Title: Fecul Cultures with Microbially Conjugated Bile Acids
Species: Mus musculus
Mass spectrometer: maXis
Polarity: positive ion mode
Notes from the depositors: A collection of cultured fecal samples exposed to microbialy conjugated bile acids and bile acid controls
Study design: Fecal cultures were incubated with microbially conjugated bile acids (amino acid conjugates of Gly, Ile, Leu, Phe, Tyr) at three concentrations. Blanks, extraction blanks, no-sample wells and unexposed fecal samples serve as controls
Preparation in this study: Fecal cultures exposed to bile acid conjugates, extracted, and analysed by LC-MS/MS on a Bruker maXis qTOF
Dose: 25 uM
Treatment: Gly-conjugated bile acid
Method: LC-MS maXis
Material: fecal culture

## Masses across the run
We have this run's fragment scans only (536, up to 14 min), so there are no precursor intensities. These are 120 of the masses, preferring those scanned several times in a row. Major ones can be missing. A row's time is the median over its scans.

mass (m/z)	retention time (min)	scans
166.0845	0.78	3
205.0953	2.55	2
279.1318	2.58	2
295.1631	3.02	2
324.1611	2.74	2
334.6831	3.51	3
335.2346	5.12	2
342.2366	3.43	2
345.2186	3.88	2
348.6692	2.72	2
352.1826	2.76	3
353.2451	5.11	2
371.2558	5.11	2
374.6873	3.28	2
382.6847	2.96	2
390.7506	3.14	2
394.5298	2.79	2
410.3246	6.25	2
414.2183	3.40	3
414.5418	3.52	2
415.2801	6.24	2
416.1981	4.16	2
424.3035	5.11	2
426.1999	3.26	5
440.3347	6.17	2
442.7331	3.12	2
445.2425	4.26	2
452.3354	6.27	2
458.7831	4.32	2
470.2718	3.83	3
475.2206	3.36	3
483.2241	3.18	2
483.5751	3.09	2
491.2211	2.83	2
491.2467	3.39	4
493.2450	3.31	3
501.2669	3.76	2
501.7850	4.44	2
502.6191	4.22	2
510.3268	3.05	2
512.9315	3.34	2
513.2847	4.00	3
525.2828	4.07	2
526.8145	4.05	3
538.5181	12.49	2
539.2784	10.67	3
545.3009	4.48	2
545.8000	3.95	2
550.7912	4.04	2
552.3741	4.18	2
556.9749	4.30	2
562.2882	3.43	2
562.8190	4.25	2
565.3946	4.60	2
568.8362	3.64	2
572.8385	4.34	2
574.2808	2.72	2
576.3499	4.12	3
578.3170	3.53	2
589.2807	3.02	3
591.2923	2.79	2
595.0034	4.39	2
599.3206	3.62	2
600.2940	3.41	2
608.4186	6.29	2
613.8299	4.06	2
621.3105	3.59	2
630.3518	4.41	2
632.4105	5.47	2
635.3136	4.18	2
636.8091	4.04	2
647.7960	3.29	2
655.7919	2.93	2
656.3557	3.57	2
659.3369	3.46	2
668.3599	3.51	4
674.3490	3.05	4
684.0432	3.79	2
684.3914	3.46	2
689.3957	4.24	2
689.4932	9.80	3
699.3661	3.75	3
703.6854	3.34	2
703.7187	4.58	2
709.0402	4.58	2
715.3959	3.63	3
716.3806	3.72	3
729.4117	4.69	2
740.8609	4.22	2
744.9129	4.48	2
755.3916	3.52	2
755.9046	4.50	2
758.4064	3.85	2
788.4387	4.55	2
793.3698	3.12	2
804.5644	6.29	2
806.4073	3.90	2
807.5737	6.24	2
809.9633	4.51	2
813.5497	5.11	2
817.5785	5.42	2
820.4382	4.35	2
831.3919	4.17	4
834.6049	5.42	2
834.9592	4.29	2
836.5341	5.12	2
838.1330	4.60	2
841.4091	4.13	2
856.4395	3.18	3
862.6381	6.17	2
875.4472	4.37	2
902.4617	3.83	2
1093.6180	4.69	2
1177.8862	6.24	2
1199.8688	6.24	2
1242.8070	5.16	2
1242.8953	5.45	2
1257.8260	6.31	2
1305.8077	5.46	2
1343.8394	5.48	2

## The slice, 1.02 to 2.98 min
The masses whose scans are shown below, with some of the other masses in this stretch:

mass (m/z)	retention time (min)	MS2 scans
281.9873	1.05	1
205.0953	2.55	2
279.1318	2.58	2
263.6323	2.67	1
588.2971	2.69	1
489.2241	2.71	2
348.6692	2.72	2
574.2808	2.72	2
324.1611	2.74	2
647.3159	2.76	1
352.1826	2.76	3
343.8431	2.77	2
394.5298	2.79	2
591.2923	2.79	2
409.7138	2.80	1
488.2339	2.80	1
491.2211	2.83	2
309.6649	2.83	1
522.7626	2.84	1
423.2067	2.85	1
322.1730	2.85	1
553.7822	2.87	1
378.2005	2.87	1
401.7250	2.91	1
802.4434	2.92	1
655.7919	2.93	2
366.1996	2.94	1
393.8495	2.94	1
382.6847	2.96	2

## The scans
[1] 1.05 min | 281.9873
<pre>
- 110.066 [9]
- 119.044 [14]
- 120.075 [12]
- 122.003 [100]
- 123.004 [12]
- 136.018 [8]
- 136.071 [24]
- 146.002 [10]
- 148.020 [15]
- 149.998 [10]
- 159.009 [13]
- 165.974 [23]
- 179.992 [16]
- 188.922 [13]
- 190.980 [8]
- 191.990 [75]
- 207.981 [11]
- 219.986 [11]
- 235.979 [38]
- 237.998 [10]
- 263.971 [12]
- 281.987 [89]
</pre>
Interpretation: Tentative composition C11H8NO4S2+.

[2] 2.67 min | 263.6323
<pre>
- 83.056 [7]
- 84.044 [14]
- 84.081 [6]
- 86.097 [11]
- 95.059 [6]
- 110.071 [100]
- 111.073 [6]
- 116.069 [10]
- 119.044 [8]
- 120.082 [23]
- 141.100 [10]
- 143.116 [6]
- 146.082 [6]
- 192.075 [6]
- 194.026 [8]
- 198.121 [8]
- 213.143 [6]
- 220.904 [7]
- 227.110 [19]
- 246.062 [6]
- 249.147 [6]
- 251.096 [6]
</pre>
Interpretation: Formula: undetermined. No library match.

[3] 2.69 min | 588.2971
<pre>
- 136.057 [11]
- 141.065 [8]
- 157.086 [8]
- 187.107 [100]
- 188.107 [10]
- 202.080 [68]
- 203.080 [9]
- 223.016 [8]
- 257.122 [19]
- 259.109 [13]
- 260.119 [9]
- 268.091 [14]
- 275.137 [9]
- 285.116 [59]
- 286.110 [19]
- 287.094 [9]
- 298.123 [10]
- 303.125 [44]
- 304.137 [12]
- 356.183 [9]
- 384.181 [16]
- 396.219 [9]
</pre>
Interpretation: Ion C24H42N7O10+, likely [M+H]+ of C24H41N7O10; structure open. A better scan would help confirm this.
Annotated peaks: 275.137 = C15H19N2O3+; 260.119 = C5H18N5O7+; 203.080 = C11H11N2O2+; 187.107 = C8H15N2O3+; 157.086 = C8H13O3+; 141.065 = C6H9N2O2+

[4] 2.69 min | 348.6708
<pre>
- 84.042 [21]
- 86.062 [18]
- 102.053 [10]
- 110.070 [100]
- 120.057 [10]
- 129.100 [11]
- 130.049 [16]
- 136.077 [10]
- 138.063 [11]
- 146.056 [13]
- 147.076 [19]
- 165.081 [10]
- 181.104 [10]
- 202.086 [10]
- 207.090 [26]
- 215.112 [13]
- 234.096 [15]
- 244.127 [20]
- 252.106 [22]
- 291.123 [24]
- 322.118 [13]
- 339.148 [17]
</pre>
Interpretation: Small ions: 130.049 C5H8NO3+, 102.053 C4H8NO2+. Formula: undetermined. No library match.

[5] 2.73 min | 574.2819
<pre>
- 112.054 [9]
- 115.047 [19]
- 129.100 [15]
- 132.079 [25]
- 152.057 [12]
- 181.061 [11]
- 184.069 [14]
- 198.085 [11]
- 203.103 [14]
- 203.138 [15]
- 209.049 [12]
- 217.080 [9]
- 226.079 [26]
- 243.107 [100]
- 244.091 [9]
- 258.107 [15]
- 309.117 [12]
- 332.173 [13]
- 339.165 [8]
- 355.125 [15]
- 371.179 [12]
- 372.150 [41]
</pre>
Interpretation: Tentative composition C28H40N5O8+. Another ion of the same compound would help confirm this.
Annotated peaks: 355.125 = C19H19N2O5+; 309.117 = C13H17N4O5+; 258.107 = C10H16N3O5+; 244.091 = C9H14N3O5+; 226.079 = C9H12N3O4+; 217.080 = C8H13N2O5+; 209.049 = C4H9N4O6+; 203.138 = C9H19N2O3+; 198.085 = C8H12N3O3+; 184.069 = C7H10N3O3+; 132.079 = C9H10N+

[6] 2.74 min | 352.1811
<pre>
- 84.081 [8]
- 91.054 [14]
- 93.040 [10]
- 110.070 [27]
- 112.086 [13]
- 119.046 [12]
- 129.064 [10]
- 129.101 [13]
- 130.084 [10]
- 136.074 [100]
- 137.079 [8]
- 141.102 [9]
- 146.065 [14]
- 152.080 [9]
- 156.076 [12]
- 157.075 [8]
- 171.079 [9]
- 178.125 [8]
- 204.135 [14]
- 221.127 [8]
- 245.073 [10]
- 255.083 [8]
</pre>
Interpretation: Tentative composition C17H26N3O5+. A better scan would help confirm this.
Annotated peaks: 221.127 = C12H17N2O2+; 204.135 = C13H18NO+; 171.079 = C12H11O+; 157.075 = C10H9N2+; 156.076 = C6H10N3O2+; 152.080 = C7H10N3O+; 141.102 = C7H13N2O+; 136.074 = C8H10NO+; 130.084 = C6H12NO2+; 129.101 = C6H13N2O+; 129.064 = C5H9N2O2+; 112.086 = C5H10N3+; 110.070 = C5H8N3+; 91.054 = C7H7+; 84.081 = C5H10N+
Possible structures for C17H25N3O5 [M+H]+ (probability): 15% Tyr-Leu-Gly, CC(C)CC(NC(=O)C(N)Cc1ccc(O)cc1)C(=O)NCC(=O)O; 7% Tyr-Ile-Gly, CCC(C)C(NC(=O)C(N)Cc1ccc(O)cc1)C(=O)NCC(=O)O; 6% Tyr-Gly-Ile, CCC(C)C(NC(=O)CNC(=O)C(N)Cc1ccc(O)cc1)C(=O)O; 3% Tyr-Ala-Val, CC(NC(=O)C(N)Cc1ccc(O)cc1)C(=O)NC(C(=O)O)C(C)C; 3% Leu-Tyr-Gly, CC(C)CC(N)C(=O)NC(Cc1ccc(O)cc1)C(=O)NCC(=O)O; 66% none of these

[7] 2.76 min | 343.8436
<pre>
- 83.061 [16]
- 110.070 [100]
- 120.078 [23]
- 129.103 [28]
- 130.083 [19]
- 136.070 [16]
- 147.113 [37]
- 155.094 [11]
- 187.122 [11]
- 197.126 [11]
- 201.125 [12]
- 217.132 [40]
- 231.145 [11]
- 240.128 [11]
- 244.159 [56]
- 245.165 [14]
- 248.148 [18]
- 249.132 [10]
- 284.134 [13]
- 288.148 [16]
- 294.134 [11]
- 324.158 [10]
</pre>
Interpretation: Formula: undetermined. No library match.

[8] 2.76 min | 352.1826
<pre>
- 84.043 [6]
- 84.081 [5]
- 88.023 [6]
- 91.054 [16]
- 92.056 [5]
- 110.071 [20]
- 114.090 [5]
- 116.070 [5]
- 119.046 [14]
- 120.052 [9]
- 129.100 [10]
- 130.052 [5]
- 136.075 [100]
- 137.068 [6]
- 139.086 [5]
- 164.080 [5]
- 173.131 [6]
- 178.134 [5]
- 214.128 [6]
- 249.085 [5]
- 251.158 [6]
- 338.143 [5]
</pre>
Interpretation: Tentative composition C17H26N3O5+. A better scan would help confirm this.
Annotated peaks: 249.085 = C12H13N2O4+; 173.131 = C13H17+; 164.080 = C8H10N3O+; 139.086 = C7H11N2O+; 137.068 = C7H9N2O+; 136.075 = C8H10NO+; 129.100 = C6H13N2O+; 116.070 = C5H10NO2+; 114.090 = C6H12NO+; 110.071 = C5H8N3+; 91.054 = C7H7+; 84.081 = C5H10N+; 84.043 = C4H6NO+
Possible structures for C17H25N3O5 [M+H]+ (probability): 5% CC(=O)NCCCCC(NC(=O)C(N)Cc1ccc(O)cc1)C(=O)O (in silico); 4% Tyr-Val-Ala, CC(NC(=O)C(NC(=O)C(N)Cc1ccc(O)cc1)C(C)C)C(=O)O; 4% Tyr-Leu-Gly, CC(C)CC(NC(=O)C(N)Cc1ccc(O)cc1)C(=O)NCC(=O)O; 4% Tyr-Ala-Val, CC(NC(=O)C(N)Cc1ccc(O)cc1)C(=O)NC(C(=O)O)C(C)C; 4% Tyr-Ile-Gly, CCC(C)C(NC(=O)C(N)Cc1ccc(O)cc1)C(=O)NCC(=O)O; 79% none of these

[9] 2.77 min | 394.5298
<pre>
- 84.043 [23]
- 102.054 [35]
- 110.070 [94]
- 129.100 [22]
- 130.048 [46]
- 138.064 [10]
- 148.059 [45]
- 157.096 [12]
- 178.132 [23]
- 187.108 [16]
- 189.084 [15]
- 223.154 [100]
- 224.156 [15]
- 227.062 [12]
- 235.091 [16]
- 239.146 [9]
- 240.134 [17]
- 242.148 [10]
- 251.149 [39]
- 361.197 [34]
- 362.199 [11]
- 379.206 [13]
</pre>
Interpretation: Small ions: 102.054 C4H8NO2+. Formula: undetermined. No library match.

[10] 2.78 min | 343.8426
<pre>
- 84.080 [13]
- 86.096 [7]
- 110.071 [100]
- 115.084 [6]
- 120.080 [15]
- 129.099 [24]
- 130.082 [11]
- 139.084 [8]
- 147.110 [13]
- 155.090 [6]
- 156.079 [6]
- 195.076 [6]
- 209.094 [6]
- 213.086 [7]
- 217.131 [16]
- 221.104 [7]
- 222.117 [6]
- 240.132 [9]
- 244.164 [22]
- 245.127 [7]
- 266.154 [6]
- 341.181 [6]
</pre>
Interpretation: Small ions: 120.080 C8H10N+, 115.084 C5H11N2O+, 86.096 C5H12N+, 84.080 C5H10N+. Commonly read as 120.080 (phenylalanine immonium), though other structures fit. Formula: undetermined. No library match.

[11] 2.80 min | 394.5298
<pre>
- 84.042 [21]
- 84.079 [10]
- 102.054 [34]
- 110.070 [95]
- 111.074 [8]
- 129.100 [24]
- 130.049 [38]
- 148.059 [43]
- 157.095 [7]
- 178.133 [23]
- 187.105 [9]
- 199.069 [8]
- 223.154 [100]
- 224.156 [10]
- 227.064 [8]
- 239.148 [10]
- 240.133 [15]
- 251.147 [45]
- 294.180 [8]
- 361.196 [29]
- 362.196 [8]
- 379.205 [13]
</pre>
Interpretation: Small ions: 130.049 C5H8NO3+, 102.054 C4H8NO2+, 84.079 C5H10N+. Formula: undetermined. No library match.

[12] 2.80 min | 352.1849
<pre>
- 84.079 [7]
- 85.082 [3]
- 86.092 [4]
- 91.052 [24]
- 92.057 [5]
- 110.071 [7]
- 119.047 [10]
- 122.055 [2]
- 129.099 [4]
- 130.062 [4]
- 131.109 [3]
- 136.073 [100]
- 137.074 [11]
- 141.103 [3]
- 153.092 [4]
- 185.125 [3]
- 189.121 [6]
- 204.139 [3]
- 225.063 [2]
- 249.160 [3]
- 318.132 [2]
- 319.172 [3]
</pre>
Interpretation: [M+H]+ of C17H25N3O5; a weak lead is Tyr-Leu-Gly, CC(C)CC(NC(=O)C(N)Cc1ccc(O)cc1)C(=O)NCC(=O)O or something close to it.
Annotated peaks: 189.121 = C8H17N2O3+; 136.073 = C8H10NO+; 110.071 = C5H8N3+; 91.052 = C7H7+; 84.079 = C5H10N+
Possible structures for C17H25N3O5 [M+H]+ (probability): 17% Tyr-Leu-Gly, CC(C)CC(NC(=O)C(N)Cc1ccc(O)cc1)C(=O)NCC(=O)O; 5% Tyr-Ile-Gly, CCC(C)C(NC(=O)C(N)Cc1ccc(O)cc1)C(=O)NCC(=O)O; 78% none of these

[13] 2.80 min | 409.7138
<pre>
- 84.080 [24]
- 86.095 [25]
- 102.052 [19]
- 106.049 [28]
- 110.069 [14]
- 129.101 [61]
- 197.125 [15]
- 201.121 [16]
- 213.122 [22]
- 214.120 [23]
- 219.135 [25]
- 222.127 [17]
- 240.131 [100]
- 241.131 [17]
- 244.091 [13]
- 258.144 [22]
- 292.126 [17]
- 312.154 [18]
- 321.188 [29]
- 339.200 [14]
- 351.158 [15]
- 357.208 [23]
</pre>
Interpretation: Small ions: 106.049 C3H8NO3+, 86.095 C5H12N+, 84.080 C5H10N+. Commonly read as 86.095 (leucine or isoleucine immonium), 84.080 (lysine or pipecolate immonium), though other structures fit. Formula: undetermined. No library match.

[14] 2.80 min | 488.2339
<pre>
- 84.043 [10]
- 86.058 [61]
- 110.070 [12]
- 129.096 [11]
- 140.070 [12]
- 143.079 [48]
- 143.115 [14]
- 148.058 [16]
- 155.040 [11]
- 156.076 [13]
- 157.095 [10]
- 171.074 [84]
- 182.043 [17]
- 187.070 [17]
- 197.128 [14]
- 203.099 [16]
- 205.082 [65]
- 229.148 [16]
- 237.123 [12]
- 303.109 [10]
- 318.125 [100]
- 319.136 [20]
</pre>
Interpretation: Tentative composition C24H34N5O4S+. A better scan would help confirm this.
Annotated peaks: 197.128 = C10H17N2O2+; 187.070 = C7H11N2O4+; 171.074 = C7H11N2O3+; 157.095 = C7H13N2O2+; 156.076 = C6H10N3O2+; 140.070 = C7H10NO2+; 110.070 = C5H8N3+; 84.043 = C4H6NO+
Possible structures for C24H33N5O4S [M+H]+ (probability): 25% Cc1ncsc1-c1ccc(CNC(=O)C2CC(O)CN2C(=O)C(NC(=O)CN)C(C)(C)C)cc1; 75% none of these

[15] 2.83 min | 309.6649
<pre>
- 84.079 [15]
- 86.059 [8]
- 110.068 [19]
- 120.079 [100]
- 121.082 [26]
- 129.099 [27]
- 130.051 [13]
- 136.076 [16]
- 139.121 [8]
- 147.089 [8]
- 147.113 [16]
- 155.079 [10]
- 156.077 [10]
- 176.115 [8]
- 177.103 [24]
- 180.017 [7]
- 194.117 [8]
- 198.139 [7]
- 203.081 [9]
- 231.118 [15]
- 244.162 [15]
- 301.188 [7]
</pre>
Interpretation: Small ions: 86.059 C4H8NO+, 84.079 C5H10N+. Formula: undetermined. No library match.

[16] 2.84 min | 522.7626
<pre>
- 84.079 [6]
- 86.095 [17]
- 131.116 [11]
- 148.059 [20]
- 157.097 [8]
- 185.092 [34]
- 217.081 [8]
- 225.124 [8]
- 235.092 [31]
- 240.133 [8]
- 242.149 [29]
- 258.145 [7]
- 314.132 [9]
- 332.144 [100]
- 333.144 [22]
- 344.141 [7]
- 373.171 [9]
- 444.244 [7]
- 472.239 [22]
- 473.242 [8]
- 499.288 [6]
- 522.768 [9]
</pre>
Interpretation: Small ions: 86.095 C5H12N+, 84.079 C5H10N+. Commonly read as 86.095 (leucine or isoleucine immonium), though other structures fit. Formula: undetermined. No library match.

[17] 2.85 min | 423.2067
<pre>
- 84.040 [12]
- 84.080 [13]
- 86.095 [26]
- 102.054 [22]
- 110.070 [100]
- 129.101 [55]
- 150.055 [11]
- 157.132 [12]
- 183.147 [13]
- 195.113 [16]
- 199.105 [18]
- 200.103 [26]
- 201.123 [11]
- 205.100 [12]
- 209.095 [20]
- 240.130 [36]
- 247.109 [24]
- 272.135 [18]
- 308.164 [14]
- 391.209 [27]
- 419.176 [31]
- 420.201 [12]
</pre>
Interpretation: Small ions: 102.054 C4H8NO2+, 86.095 C5H12N+, 84.080 C5H10N+. Commonly read as 86.095 (leucine or isoleucine immonium), though other structures fit. Formula: undetermined. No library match.

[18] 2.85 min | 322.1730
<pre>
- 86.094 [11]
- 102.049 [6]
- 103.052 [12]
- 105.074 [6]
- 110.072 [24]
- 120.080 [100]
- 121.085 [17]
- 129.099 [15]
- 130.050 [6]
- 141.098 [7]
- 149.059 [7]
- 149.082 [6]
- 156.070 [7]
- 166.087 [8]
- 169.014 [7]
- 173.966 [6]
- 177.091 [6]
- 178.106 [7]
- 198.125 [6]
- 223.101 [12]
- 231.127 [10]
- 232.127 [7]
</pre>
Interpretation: Ion C16H24N3O4+, likely [M+H]+ of C16H23N3O4; structure open. A better scan would help confirm this.
Annotated peaks: 232.127 = C9H18N3O4+ (loss of C7H6); 198.125 = C14H16N+; 178.106 = C7H16NO4+; 149.059 = C9H9O2+; 130.050 = C5H8NO3+; 120.080 = C8H10N+; 103.052 = C8H7+; 86.094 = C5H12N+
Possible structures for C16H23N3O4 [M+H]+ (probability): 13% Val-Phe-Gly, CC(C)C(N)C(=O)NC(Cc1ccccc1)C(=O)NCC(=O)O; 8% Phe-Val-Gly, CC(C)C(NC(=O)C(N)Cc1ccccc1)C(=O)NCC(=O)O; 6% Val-Gly-Phe, CC(C)C(N)C(=O)NCC(=O)NC(Cc1ccccc1)C(=O)O; 5% Phe-Gly-Val, CC(C)C(NC(=O)CNC(=O)C(N)Cc1ccccc1)C(=O)O; 68% none of these

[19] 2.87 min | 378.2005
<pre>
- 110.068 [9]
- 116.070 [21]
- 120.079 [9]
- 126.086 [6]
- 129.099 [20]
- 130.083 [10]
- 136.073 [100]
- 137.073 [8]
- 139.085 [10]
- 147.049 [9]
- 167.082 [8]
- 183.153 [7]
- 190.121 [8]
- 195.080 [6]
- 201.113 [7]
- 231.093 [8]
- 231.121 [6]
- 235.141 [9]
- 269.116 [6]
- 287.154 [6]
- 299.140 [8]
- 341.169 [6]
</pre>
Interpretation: Tentative composition C19H28N3O5+.
Annotated peaks: 269.116 = C17H17O3+; 235.141 = C13H19N2O2+; 231.121 = C11H19O5+; 195.080 = C14H11O+; 190.121 = C12H16NO+; 139.085 = C7H11N2O+; 136.073 = C8H10NO+; 129.099 = C6H13N2O+; 120.079 = C8H10N+; 116.070 = C5H10NO2+
Possible structures for C19H27N3O5 [M+H]+ (probability): 23% Tyr-Val-Pro, CC(C)C(NC(=O)C(N)Cc1ccc(O)cc1)C(=O)N1CCCC1C(=O)O; 19% Val-Tyr-Pro, CC(C)C(N)C(=O)NC(Cc1ccc(O)cc1)C(=O)N1CCCC1C(=O)O; 58% none of these

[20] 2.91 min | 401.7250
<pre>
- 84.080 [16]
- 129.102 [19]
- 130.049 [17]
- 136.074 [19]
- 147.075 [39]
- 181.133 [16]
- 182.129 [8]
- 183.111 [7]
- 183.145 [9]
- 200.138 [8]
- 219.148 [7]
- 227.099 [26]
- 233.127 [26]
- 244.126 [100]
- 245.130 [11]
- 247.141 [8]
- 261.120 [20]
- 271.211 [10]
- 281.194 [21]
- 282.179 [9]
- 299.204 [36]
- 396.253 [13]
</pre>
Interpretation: Small ions: 130.049 C5H8NO3+, 129.102 C6H13N2O+, 84.080 C5H10N+. Commonly read as 84.080 (lysine or pipecolate immonium), though other structures fit. Formula: undetermined. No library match.

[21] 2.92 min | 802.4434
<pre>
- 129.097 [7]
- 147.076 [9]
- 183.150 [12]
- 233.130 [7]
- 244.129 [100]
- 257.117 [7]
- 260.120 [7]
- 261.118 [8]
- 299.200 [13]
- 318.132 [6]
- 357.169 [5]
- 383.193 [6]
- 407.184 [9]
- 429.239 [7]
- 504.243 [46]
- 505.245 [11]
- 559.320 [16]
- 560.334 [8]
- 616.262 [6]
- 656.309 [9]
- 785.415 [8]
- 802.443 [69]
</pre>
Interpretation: Tentative composition C38H60N9O10+.
Annotated peaks: 802.443 = precursor; 785.415 = C38H57N8O10+ (loss of NH3); 616.262 = C28H38N7O9+; 233.130 = C18H17+; 147.076 = C5H11N2O3+
Possible structures for C38H59N9O10 [M+H]+ (probability): 21% CC(NC(=O)C(N)CCCCN)C(=O)NC(C(=O)N1CCCC1C(=O)NC(Cc1ccc(O)cc1)C(=O)N1CCCC1C(=O)NC(CCC(N)=O)C(=O)O)C(C)C; 79% none of these

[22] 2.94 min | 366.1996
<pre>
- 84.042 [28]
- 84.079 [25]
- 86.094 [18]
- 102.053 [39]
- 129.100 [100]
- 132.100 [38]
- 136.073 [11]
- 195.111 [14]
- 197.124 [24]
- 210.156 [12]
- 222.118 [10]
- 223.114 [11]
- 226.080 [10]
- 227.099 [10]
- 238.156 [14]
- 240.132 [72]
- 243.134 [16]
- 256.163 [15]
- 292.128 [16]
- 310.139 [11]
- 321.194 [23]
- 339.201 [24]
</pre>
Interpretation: Small ions: 102.053 C4H8NO2+, 84.079 C5H10N+. Commonly read as 84.079 (lysine or pipecolate immonium), though other structures fit. Tentative formulas, best first: C18H28N3O5+ 0.12. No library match.

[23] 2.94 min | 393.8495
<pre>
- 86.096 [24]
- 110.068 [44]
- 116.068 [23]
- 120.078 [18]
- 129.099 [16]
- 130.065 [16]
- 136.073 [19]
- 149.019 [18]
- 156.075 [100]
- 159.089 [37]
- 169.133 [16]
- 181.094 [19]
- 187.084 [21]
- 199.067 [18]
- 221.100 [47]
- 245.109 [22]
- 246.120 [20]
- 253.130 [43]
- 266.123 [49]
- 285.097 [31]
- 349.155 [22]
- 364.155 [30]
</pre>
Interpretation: Small ions: 169.133 C9H17N2O+, 130.065 C9H8N+, 116.068 C5H10NO2+, 86.096 C5H12N+. Commonly read as 130.065 (indole methylene), 86.096 (leucine or isoleucine immonium), though other structures fit. Formula: undetermined. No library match.

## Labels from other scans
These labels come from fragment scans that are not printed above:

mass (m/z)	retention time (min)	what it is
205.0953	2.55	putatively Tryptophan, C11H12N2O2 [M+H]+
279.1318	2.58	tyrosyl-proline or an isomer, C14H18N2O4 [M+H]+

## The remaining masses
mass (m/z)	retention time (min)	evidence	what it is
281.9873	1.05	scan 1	tentatively C11H8NO4S2+
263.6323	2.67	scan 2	unlabelled
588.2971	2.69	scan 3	probably C24H41N7O10 [M+H]+
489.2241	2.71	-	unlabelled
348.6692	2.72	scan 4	unlabelled
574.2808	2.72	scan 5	tentatively C28H40N5O8+
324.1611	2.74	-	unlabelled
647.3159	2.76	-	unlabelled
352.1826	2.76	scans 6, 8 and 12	tentatively Tyr-Leu-Gly or an isomer, C17H25N3O5 [M+H]+
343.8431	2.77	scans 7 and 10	unlabelled
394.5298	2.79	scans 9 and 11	unlabelled
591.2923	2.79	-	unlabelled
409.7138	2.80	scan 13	unlabelled
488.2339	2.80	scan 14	tentatively C24H34N5O4S+
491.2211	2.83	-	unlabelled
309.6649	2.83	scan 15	unlabelled
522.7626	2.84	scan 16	unlabelled
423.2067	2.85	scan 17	unlabelled
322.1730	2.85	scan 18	probably C16H23N3O4 [M+H]+
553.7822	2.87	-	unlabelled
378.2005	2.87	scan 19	tentatively C19H28N3O5+
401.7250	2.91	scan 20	unlabelled
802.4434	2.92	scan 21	tentatively C38H60N9O10+
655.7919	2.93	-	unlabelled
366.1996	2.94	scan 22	unlabelled
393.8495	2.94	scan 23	unlabelled
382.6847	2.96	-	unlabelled